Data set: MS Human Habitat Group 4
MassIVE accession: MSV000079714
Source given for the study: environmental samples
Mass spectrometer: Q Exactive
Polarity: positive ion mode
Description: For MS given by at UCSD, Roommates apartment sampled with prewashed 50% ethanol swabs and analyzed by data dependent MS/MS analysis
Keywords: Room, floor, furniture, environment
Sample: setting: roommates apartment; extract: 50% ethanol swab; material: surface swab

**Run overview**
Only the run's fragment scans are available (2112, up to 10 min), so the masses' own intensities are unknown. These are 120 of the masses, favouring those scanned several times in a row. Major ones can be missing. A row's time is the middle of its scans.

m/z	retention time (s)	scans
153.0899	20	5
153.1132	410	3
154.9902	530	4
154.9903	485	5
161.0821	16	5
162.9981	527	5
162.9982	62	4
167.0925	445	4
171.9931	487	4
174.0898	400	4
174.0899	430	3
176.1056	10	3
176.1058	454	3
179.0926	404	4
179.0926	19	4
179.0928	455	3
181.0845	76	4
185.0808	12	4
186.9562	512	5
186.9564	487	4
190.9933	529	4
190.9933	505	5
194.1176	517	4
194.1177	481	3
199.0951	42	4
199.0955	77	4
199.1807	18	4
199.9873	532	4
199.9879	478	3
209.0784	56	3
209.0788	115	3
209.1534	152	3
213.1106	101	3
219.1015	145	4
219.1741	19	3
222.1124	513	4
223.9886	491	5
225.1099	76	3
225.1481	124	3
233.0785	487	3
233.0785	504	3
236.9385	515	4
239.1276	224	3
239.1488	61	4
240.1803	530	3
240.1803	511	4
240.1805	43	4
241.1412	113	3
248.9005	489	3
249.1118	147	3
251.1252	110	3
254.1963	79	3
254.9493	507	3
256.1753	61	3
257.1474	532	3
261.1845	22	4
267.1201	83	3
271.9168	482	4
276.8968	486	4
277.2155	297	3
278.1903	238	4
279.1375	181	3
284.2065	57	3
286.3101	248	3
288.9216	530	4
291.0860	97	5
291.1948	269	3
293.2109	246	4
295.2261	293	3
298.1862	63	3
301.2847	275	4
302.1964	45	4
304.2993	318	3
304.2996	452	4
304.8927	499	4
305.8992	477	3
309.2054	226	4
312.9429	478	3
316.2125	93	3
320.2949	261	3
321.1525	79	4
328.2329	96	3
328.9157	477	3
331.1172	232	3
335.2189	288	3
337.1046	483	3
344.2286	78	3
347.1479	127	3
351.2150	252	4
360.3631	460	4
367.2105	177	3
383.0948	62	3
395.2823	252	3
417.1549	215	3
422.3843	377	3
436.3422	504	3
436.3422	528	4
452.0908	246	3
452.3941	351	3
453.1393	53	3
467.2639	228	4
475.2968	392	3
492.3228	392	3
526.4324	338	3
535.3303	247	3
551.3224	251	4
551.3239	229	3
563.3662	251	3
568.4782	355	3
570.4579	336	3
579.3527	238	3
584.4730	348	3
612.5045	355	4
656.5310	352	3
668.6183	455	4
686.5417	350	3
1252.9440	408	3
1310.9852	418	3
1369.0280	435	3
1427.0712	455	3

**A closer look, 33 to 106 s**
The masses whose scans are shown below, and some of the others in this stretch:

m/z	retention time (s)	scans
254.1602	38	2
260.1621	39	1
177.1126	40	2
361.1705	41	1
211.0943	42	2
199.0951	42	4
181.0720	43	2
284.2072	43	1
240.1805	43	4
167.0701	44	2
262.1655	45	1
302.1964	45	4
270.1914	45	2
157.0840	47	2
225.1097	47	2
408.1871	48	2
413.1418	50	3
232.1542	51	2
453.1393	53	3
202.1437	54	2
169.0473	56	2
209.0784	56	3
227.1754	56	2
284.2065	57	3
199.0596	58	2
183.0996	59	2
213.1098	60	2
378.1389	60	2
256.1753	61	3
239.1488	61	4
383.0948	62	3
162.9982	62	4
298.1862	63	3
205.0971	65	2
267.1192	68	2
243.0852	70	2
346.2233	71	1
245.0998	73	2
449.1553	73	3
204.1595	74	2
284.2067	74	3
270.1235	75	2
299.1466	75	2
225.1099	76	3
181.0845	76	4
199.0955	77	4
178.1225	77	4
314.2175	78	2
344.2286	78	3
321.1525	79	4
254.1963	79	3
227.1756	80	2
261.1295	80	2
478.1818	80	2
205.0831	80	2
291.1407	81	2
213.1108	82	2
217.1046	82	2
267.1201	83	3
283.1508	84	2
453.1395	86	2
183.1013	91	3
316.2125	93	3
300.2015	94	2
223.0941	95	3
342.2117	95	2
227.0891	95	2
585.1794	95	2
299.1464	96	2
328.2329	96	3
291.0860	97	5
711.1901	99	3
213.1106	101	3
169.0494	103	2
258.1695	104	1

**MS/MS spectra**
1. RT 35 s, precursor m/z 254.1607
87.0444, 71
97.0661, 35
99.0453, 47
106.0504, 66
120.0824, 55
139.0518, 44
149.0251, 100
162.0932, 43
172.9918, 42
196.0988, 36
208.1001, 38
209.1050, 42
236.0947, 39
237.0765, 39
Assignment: Ion formula probably C10H24NO6+. This scan alone may not settle the call. Some main peaks are unassigned, so the spectrum may be mixed.

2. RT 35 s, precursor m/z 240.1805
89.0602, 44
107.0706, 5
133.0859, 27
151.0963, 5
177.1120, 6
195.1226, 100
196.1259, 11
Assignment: Likely 3,6,9,12-Tetraoxatetradecan-1-ol, CCOCCOCCOCCOCCO (C10H22O5, [M+NH4]+). (p = 0.73). Class: Organooxygen compounds.
Assigned peaks:
- 195.1226 C8H19O5+ (C2H7N lost)
- 177.1120 C8H17O4+
- 151.0963 C6H15O4+ (piece *OCCOCCOCCO)
- 107.0706 C4H11O3+ (piece *OCCOCCO)
- 89.0602 C4H9O2+
Ranked candidates for C10H22O5 [M+NH4]+:
- 3,6,9,12-Tetraoxatetradecan-1-ol, CCOCCOCCOCCOCCO (73%)
- none of these (27%)

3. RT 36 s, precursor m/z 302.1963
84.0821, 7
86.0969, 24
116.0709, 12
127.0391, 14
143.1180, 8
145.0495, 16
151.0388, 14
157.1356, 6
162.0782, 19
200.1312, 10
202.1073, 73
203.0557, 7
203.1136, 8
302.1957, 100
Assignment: [M+H]+ of C15H27NO5; best candidate, uncertain: CC1(C)CC(OC(=O)CCC(=O)O)CC(C)(C)N1CCO. This scan alone may not settle the call. (p = 0.66).
Assigned peaks:
- 302.1957 C15H28NO5+ precursor
- 202.1073 C9H16NO4+ (C6H12O lost)
- 151.0388 C8H7O3+
- 145.0495 C6H9O4+ (C9H19NO lost)
- 127.0391 C6H7O3+ (C9H21NO2 lost)
- 116.0709 C5H10NO2+ (C10H18O3 lost)
- 86.0969 C5H12N+
Ranked candidates for C15H27NO5 [M+H]+:
- CC1(C)CC(OC(=O)CCC(=O)O)CC(C)(C)N1CCO (66%)
- none of these (34%)

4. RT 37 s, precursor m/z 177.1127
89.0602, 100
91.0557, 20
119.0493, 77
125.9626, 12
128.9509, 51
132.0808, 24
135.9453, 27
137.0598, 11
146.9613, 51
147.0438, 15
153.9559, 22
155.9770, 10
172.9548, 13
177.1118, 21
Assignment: The ion is C8H17O4+. This scan alone may not settle the call. Some main peaks are unassigned, so the spectrum may be mixed.

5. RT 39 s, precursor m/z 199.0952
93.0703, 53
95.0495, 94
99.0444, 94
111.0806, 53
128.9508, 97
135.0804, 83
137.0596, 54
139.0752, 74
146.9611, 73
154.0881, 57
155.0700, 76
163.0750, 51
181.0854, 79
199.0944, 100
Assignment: Precursor loses H2O to 181.0854, 2 H2O to 163.0750, C2H4O2 to 139.0752, CH2O2 + H2O to 135.0804. Fragments with one fitting formula: 135.0804 C9H11O+, 111.0806 C7H11O+, 99.0444 C5H7O2+, 95.0495 C6H7O+, 93.0703 C7H9+.

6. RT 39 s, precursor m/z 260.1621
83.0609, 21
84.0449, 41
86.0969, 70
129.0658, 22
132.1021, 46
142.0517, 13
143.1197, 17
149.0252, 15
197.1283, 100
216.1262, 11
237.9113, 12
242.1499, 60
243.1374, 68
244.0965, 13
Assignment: Fragments with one fitting formula: 132.1021 C6H14NO2+, 129.0658 C5H9N2O2+, 86.0969 C5H12N+, 84.0449 C4H6NO+, 83.0609 C4H7N2+. Possible markers: 86.0969 (leucine or isoleucine immonium), 84.0449 (glutamate or glutamine fragment).

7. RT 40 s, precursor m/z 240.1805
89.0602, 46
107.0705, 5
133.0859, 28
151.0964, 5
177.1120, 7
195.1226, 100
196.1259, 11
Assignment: Likely 3,6,9,12-Tetraoxatetradecan-1-ol, CCOCCOCCOCCOCCO (C10H22O5, [M+NH4]+). (p = 0.73). Class: Organooxygen compounds.
Assigned peaks:
- 195.1226 C8H19O5+ (C2H7N lost)
- 177.1120 C8H17O4+
- 151.0964 C6H15O4+ (piece *OCCOCCOCCO)
- 107.0705 C4H11O3+ (piece *OCCOCCO)
- 89.0602 C4H9O2+
Ranked candidates for C10H22O5 [M+NH4]+:
- 3,6,9,12-Tetraoxatetradecan-1-ol, CCOCCOCCOCCOCCO (73%)
- none of these (27%)

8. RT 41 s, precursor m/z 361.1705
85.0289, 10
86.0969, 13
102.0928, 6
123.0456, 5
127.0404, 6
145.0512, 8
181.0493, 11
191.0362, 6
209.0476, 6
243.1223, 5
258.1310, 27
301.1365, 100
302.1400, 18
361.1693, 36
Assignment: Fragments with one fitting formula: 86.0969 C5H12N+, 85.0289 C4H5O2+.

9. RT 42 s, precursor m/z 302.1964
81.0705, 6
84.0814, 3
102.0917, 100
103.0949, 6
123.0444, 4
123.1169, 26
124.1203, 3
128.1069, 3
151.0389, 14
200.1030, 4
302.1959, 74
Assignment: Likely CC1(C)CC(OC(=O)CCC(=O)O)CC(C)(C)N1CCO (C15H27NO5, [M+H]+). (p = 0.71).
Assigned peaks:
- 302.1959 C15H28NO5+ precursor
- 151.0389 C8H7O3+
- 123.1169 C9H15+ (C6H13NO5 lost)
- 123.0444 C7H7O2+
- 102.0917 C5H12NO+
- 81.0705 C6H9+
Ranked candidates for C15H27NO5 [M+H]+:
- CC1(C)CC(OC(=O)CCC(=O)O)CC(C)(C)N1CCO (71%)
- none of these (29%)

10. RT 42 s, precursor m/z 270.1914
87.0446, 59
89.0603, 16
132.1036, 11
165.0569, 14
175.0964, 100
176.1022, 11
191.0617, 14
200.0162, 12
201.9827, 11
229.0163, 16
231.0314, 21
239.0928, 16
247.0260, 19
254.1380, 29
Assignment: Ion C11H28NO6+, likely [M+NH4]+ of C11H24O6; structure open. This scan alone may not settle the call. (p = 0.73).
Assigned peaks:
- 175.0964 C8H15O4+
- 89.0603 C4H9O2+
- 87.0446 C4H7O2+

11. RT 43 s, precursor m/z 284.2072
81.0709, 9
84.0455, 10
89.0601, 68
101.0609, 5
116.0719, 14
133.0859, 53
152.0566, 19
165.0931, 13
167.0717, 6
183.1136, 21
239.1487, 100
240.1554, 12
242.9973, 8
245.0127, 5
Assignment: Ion C12H30NO6+, likely [M+NH4]+ of C12H26O6; structure open. This scan alone may not settle the call. (p = 0.71).
Assigned peaks:
- 239.1487 C10H23O6+ (C2H7N lost)
- 89.0601 C4H9O2+

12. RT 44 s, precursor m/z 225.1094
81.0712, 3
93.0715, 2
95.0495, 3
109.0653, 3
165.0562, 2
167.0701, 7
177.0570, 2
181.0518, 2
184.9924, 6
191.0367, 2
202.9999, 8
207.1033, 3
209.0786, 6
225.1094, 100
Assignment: No annotation.

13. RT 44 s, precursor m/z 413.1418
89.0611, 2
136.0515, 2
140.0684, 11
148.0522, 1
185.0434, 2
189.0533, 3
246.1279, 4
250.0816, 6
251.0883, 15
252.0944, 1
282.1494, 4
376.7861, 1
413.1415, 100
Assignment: The ion is C17H26NaO10+. This scan alone may not settle the call.

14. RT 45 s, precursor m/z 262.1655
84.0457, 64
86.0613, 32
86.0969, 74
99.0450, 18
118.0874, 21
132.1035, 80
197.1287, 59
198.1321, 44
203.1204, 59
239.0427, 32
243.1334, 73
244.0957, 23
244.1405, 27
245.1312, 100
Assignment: Ion formula probably C12H24NO5+. This scan alone may not settle the call.

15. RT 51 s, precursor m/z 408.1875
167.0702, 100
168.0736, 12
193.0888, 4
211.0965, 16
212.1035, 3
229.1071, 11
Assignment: [M+NH4]+ of C17H26O10; a weak lead is COc1cc(CC(O)CO)cc(OC)c1OC1OC(CO)C(O)C(O)C1O or something close to it. (p = 0.53).
Assigned peaks:
- 229.1071 C11H17O5+ (C6H13NO5 lost)
- 211.0965 C11H15O4+ (C6H15NO6 lost)
- 167.0702 C9H11O3+

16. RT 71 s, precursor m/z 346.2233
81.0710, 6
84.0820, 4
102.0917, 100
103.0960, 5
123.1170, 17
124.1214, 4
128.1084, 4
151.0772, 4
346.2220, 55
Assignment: Ion formula probably C17H32NO6+. This spectrum alone may not be enough to confirm it. (p = 0.52).
Assigned peaks:
- 346.2220 C17H32NO6+ precursor
- 123.1170 C9H15+
- 102.0917 C5H12NO+

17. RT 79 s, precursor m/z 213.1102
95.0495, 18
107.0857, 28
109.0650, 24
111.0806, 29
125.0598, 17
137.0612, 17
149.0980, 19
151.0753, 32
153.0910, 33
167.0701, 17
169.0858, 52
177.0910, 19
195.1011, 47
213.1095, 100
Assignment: Ion formula probably C9H18NaO4+. This spectrum alone may not be enough to confirm it.

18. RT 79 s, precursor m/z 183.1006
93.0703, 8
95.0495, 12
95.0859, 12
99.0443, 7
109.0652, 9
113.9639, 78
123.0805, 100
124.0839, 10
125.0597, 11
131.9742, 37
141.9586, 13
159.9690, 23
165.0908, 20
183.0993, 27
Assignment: Ion C10H15O3+, likely [M+H]+ of C10H14O3; structure open. (p = 0.76).
Assigned peaks:
- 165.0908 C10H13O2+ (H2O lost)
- 125.0597 C7H9O2+ (C3H6O lost)
- 123.0805 C8H11O+ (C2H4O2 lost)
- 109.0652 C7H9O+ (C3H6O2 lost)
- 99.0443 C5H7O2+ (C5H8O lost)
- 95.0859 C7H11+ (C3H4O3 lost)
- 95.0495 C6H7O+ (C4H8O2 lost)
- 93.0703 C7H9+ (C3H6O3 lost)

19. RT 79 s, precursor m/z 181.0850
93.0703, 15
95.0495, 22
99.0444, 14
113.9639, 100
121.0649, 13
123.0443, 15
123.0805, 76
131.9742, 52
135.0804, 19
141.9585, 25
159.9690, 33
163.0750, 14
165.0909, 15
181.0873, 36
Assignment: Ion formula probably C10H13O3+.

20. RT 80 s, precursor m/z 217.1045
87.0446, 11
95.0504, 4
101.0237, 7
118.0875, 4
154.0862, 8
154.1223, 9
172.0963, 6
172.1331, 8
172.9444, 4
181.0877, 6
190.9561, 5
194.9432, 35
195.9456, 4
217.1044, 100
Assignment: Likely inorganic or metal-containing ion. This scan alone may not settle the call. (p = 0.78)

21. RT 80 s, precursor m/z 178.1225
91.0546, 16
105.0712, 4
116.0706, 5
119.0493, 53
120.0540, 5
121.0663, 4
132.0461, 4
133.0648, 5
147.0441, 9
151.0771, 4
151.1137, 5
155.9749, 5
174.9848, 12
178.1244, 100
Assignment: Precursor loses C3H9N to 119.0493. Fragments with one fitting formula: 91.0546 C7H7+. Possible markers: 91.0546 (benzyl or tropylium).

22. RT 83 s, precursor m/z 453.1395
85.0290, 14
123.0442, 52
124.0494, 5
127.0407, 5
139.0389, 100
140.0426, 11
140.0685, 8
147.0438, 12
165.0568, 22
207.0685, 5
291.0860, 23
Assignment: [M+H]+ of C21H24O11; a weak lead is Catechin 7-O-glucopyranoside, OCC1OC(Oc2cc(O)c3c(c2)OC(c2ccc(O)c(O)c2)C(O)C3)C(O)C(O)C1O or something close to it. (p = 0.50). Class: Flavonoids.
Assigned peaks:
- 291.0860 C15H15O6+ (C6H10O5 lost)
- 147.0438 C9H7O2+
- 139.0389 C7H7O3+
- 123.0442 C7H7O2+
- 85.0290 C4H5O2+

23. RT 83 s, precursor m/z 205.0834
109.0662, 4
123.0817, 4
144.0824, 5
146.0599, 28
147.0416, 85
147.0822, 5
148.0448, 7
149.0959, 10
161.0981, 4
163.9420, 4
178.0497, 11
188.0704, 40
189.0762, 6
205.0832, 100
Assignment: Ion C10H14NaO3+, likely [M+Na]+ of C10H14O3; structure open. This ion alone may not settle the call. (p = 0.78).
Assigned peaks:
- 205.0832 C10H14NaO3+ precursor
- 147.0416 C7H8NaO2+ (C3H6O lost)

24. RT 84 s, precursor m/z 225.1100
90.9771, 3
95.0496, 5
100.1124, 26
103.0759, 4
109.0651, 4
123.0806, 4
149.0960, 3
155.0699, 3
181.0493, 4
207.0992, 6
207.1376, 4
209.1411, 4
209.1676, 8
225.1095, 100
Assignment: Ion formula probably C10H18NaO4+.

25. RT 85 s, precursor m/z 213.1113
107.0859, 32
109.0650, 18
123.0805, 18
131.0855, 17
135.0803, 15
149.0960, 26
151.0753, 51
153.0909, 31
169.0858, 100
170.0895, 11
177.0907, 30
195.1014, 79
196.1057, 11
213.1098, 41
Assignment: The ion is C11H17O4+. This scan alone may not settle the call. (p = 0.95).
Assigned peaks:
- 213.1098 C11H17O4+ precursor
- 195.1014 C11H15O3+ (H2O lost)
- 177.0907 C11H13O2+ (2 H2O lost)
- 169.0858 C9H13O3+ (C2H4O lost)
- 153.0909 C9H13O2+ (C2H4O2 lost)
- 151.0753 C9H11O2+ (C2H6O2 lost)
- 149.0960 C10H13O+ (CH2O2 + H2O lost)
- 135.0803 C9H11O+ (C2H6O3 lost)
- 131.0855 C10H11+
- 123.0805 C8H11O+ (C3H6O3 lost)
- 109.0650 C7H9O+ (C4H8O3 lost)
- 107.0859 C8H11+ (C3H6O4 lost)

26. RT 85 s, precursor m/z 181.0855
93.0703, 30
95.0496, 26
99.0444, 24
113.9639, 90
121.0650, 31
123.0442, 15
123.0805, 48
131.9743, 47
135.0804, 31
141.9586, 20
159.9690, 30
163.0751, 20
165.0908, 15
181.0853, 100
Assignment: Ion formula probably C10H13O3+. (p = 0.67).
Assigned peaks:
- 181.0853 C10H13O3+ precursor
- 163.0751 C10H11O2+ (H2O lost)
- 135.0804 C9H11O+ (CH2O2 lost)
- 123.0805 C8H11O+ (C2H2O2 lost)
- 123.0442 C7H7O2+ (C3H6O lost)
- 121.0650 C8H9O+ (C2H4O2 lost)
- 99.0444 C5H7O2+ (C5H6O lost)
- 95.0496 C6H7O+ (C4H6O2 lost)
- 93.0703 C7H9+ (C3H4O3 lost)

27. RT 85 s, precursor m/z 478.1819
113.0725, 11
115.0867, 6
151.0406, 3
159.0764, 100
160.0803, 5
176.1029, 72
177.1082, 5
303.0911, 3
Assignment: Fragments with one fitting formula: 159.0764 C6H11N2O3+, 115.0867 C5H11N2O+.

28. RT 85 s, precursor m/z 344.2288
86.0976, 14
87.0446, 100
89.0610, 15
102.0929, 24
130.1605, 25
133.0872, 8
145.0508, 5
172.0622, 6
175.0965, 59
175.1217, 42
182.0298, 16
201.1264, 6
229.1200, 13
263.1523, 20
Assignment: Ion formula probably C14H34NO8+. This scan alone may not settle the call.

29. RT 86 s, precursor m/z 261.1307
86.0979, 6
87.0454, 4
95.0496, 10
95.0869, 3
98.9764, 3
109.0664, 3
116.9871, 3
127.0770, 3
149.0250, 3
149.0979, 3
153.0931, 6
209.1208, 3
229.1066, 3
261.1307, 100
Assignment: Fragments with one fitting formula: 95.0496 C6H7O+.

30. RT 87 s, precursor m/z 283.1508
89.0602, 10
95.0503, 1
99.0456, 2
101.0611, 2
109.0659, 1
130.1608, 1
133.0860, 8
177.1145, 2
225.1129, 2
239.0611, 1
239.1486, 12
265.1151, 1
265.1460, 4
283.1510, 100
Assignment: Fragments with one fitting formula: 89.0602 C4H9O2+. Possible markers: 89.0602 (polyethylene glycol unit).

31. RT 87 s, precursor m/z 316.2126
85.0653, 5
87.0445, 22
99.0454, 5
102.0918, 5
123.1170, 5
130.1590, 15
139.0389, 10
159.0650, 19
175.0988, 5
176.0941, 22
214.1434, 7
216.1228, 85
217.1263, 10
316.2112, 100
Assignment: [M+H]+ of C16H29NO5; best candidate, uncertain: COC(=O)CCC(=O)OCCN1C(C)(C)CC(O)CC1(C)C. (p = 0.61).
Assigned peaks:
- 316.2112 C16H30NO5+ precursor
- 216.1228 C10H18NO4+ (C6H12O lost)
- 214.1434 C11H20NO3+ (C5H10O2 lost)
- 159.0650 C7H11O4+ (C9H19NO lost)
- 139.0389 C7H7O3+
- 130.1590 C8H20N+ (C8H10O5 lost)
- 123.1170 C9H15+ (C7H15NO5 lost)
- 102.0918 C5H12NO+
- 87.0445 C4H7O2+
- 85.0653 C5H9O+
Ranked candidates for C16H29NO5 [M+H]+:
- COC(=O)CCC(=O)OCCN1C(C)(C)CC(O)CC1(C)C (61%)
- C=C(CC(=O)OC)OOCCN1C(C)(C)CC(O)CC1(C)C (6%)
- COC(=O)CCC(=O)OCCN1C(C)(C)CCC(O)C1(C)C (3%)
- none of these (30%)

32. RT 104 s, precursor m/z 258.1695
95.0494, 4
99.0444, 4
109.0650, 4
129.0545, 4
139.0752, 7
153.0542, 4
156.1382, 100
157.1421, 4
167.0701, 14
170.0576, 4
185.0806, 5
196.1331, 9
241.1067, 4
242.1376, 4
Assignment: Ion formula probably C13H24NO4+. (p = 0.77).
Assigned peaks:
- 196.1331 C11H18NO2+ (C2H6O2 lost)
- 185.0806 C9H13O4+ (C4H11N lost)
- 156.1382 C9H18NO+ (C4H6O3 lost)
- 139.0752 C8H11O2+ (C5H13NO2 lost)
- 109.0650 C7H9O+ (C6H15NO3 lost)
- 99.0444 C5H7O2+ (C8H17NO2 lost)

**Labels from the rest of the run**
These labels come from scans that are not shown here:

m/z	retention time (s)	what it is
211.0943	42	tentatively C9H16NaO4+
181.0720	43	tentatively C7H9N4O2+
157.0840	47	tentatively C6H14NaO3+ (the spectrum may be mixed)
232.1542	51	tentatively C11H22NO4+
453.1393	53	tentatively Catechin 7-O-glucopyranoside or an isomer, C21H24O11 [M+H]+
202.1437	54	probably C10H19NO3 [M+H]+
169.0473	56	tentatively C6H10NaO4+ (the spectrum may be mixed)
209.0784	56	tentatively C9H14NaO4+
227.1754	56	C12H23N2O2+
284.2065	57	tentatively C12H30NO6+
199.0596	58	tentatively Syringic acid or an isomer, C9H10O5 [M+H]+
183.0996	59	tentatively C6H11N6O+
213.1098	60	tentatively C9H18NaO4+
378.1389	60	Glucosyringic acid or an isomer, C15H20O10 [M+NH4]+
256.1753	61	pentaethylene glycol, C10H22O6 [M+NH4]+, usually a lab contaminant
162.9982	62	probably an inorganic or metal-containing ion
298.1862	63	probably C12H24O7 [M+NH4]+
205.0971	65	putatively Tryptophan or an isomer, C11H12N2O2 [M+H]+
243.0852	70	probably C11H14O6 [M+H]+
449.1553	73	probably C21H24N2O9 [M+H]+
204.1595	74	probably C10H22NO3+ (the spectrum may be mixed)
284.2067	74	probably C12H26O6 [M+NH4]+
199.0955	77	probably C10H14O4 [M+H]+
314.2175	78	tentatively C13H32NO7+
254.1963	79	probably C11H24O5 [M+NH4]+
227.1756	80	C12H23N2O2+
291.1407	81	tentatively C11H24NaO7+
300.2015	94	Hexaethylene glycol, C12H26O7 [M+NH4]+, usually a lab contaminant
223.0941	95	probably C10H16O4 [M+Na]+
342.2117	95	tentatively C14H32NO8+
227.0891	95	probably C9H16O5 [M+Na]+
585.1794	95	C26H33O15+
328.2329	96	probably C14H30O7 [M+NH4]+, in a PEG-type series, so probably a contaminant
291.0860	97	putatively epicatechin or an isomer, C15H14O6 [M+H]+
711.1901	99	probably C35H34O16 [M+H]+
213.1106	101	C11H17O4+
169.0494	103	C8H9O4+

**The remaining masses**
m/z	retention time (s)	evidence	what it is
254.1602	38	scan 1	tentatively C10H24NO6+ (the spectrum may be mixed)
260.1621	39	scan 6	unknown
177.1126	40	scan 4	probably C8H17O4+ (the spectrum may be mixed)
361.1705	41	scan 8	unknown
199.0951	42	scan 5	unknown
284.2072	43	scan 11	probably C12H26O6 [M+NH4]+
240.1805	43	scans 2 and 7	likely 3,6,9,12-Tetraoxatetradecan-1-ol, C10H22O5 [M+NH4]+, usually a lab contaminant
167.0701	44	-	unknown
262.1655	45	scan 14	tentatively C12H24NO5+
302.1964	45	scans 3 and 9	likely CC1(C)CC(OC(=O)CCC(=O)O)CC(C)(C)N1CCO, C15H27NO5 [M+H]+, usually a lab contaminant
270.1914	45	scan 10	probably C11H24O6 [M+NH4]+
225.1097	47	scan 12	unknown
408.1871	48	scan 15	tentatively COc1cc(CC(O)CO)cc(OC)c1OC1OC(CO)C(O)C(O)C1O or an isomer, C17H26O10 [M+NH4]+
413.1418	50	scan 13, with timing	probably [M+Na]+ of the molecule that gives 408.1871 (tentatively COc1cc(CC(O)CO)cc(OC)c1OC1OC(CO)C(O)C(O)C1O or an isomer)
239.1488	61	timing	probably [M+H]+ of the molecule that gives 256.1753 (pentaethylene glycol), usually a lab contaminant
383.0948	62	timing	probably [M+Na]+ of the molecule that gives 378.1389 (Glucosyringic acid or an isomer)
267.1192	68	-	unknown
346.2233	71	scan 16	tentatively C17H32NO6+
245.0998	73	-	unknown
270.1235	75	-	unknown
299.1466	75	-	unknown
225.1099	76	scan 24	tentatively C10H18NaO4+
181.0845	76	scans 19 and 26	tentatively C10H13O3+
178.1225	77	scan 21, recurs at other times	unknown (perhaps background, or a peak's tail)
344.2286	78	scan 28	tentatively C14H34NO8+
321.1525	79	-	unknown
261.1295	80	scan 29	unknown
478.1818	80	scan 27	unknown
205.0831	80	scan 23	probably C10H14O3 [M+Na]+
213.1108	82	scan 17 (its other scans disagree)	tentatively C9H18NaO4+
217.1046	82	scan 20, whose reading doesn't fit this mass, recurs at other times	unknown (perhaps background, or a peak's tail)
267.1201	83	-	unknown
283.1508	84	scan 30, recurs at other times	unknown (perhaps background, or a peak's tail)
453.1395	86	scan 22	tentatively Catechin 7-O-glucopyranoside or an isomer, C21H24O11 [M+H]+
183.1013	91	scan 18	probably C10H14O3 [M+H]+
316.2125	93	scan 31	tentatively COC(=O)CCC(=O)OCCN1C(C)(C)CC(O)CC1(C)C, C16H29NO5 [M+H]+, usually a lab contaminant
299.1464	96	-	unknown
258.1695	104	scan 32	tentatively C13H24NO4+

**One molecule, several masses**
- At 48 s, 2 masses probably come from one molecule, tentatively COc1cc(CC(O)CO)cc(OC)c1OC1OC(CO)C(O)C(O)C1O or an isomer (C17H26O10): 408.1871 [M+NH4]+ and 413.1418 [M+Na]+.
- At 60 s, 2 masses probably come from one molecule, Glucosyringic acid or an isomer (C15H20O10): 378.1389 [M+NH4]+ and 383.0948 [M+Na]+.
- At 61 s, 2 masses probably come from one molecule, pentaethylene glycol (C10H22O6), usually a lab contaminant: 256.1753 [M+NH4]+ and 239.1488 [M+H]+.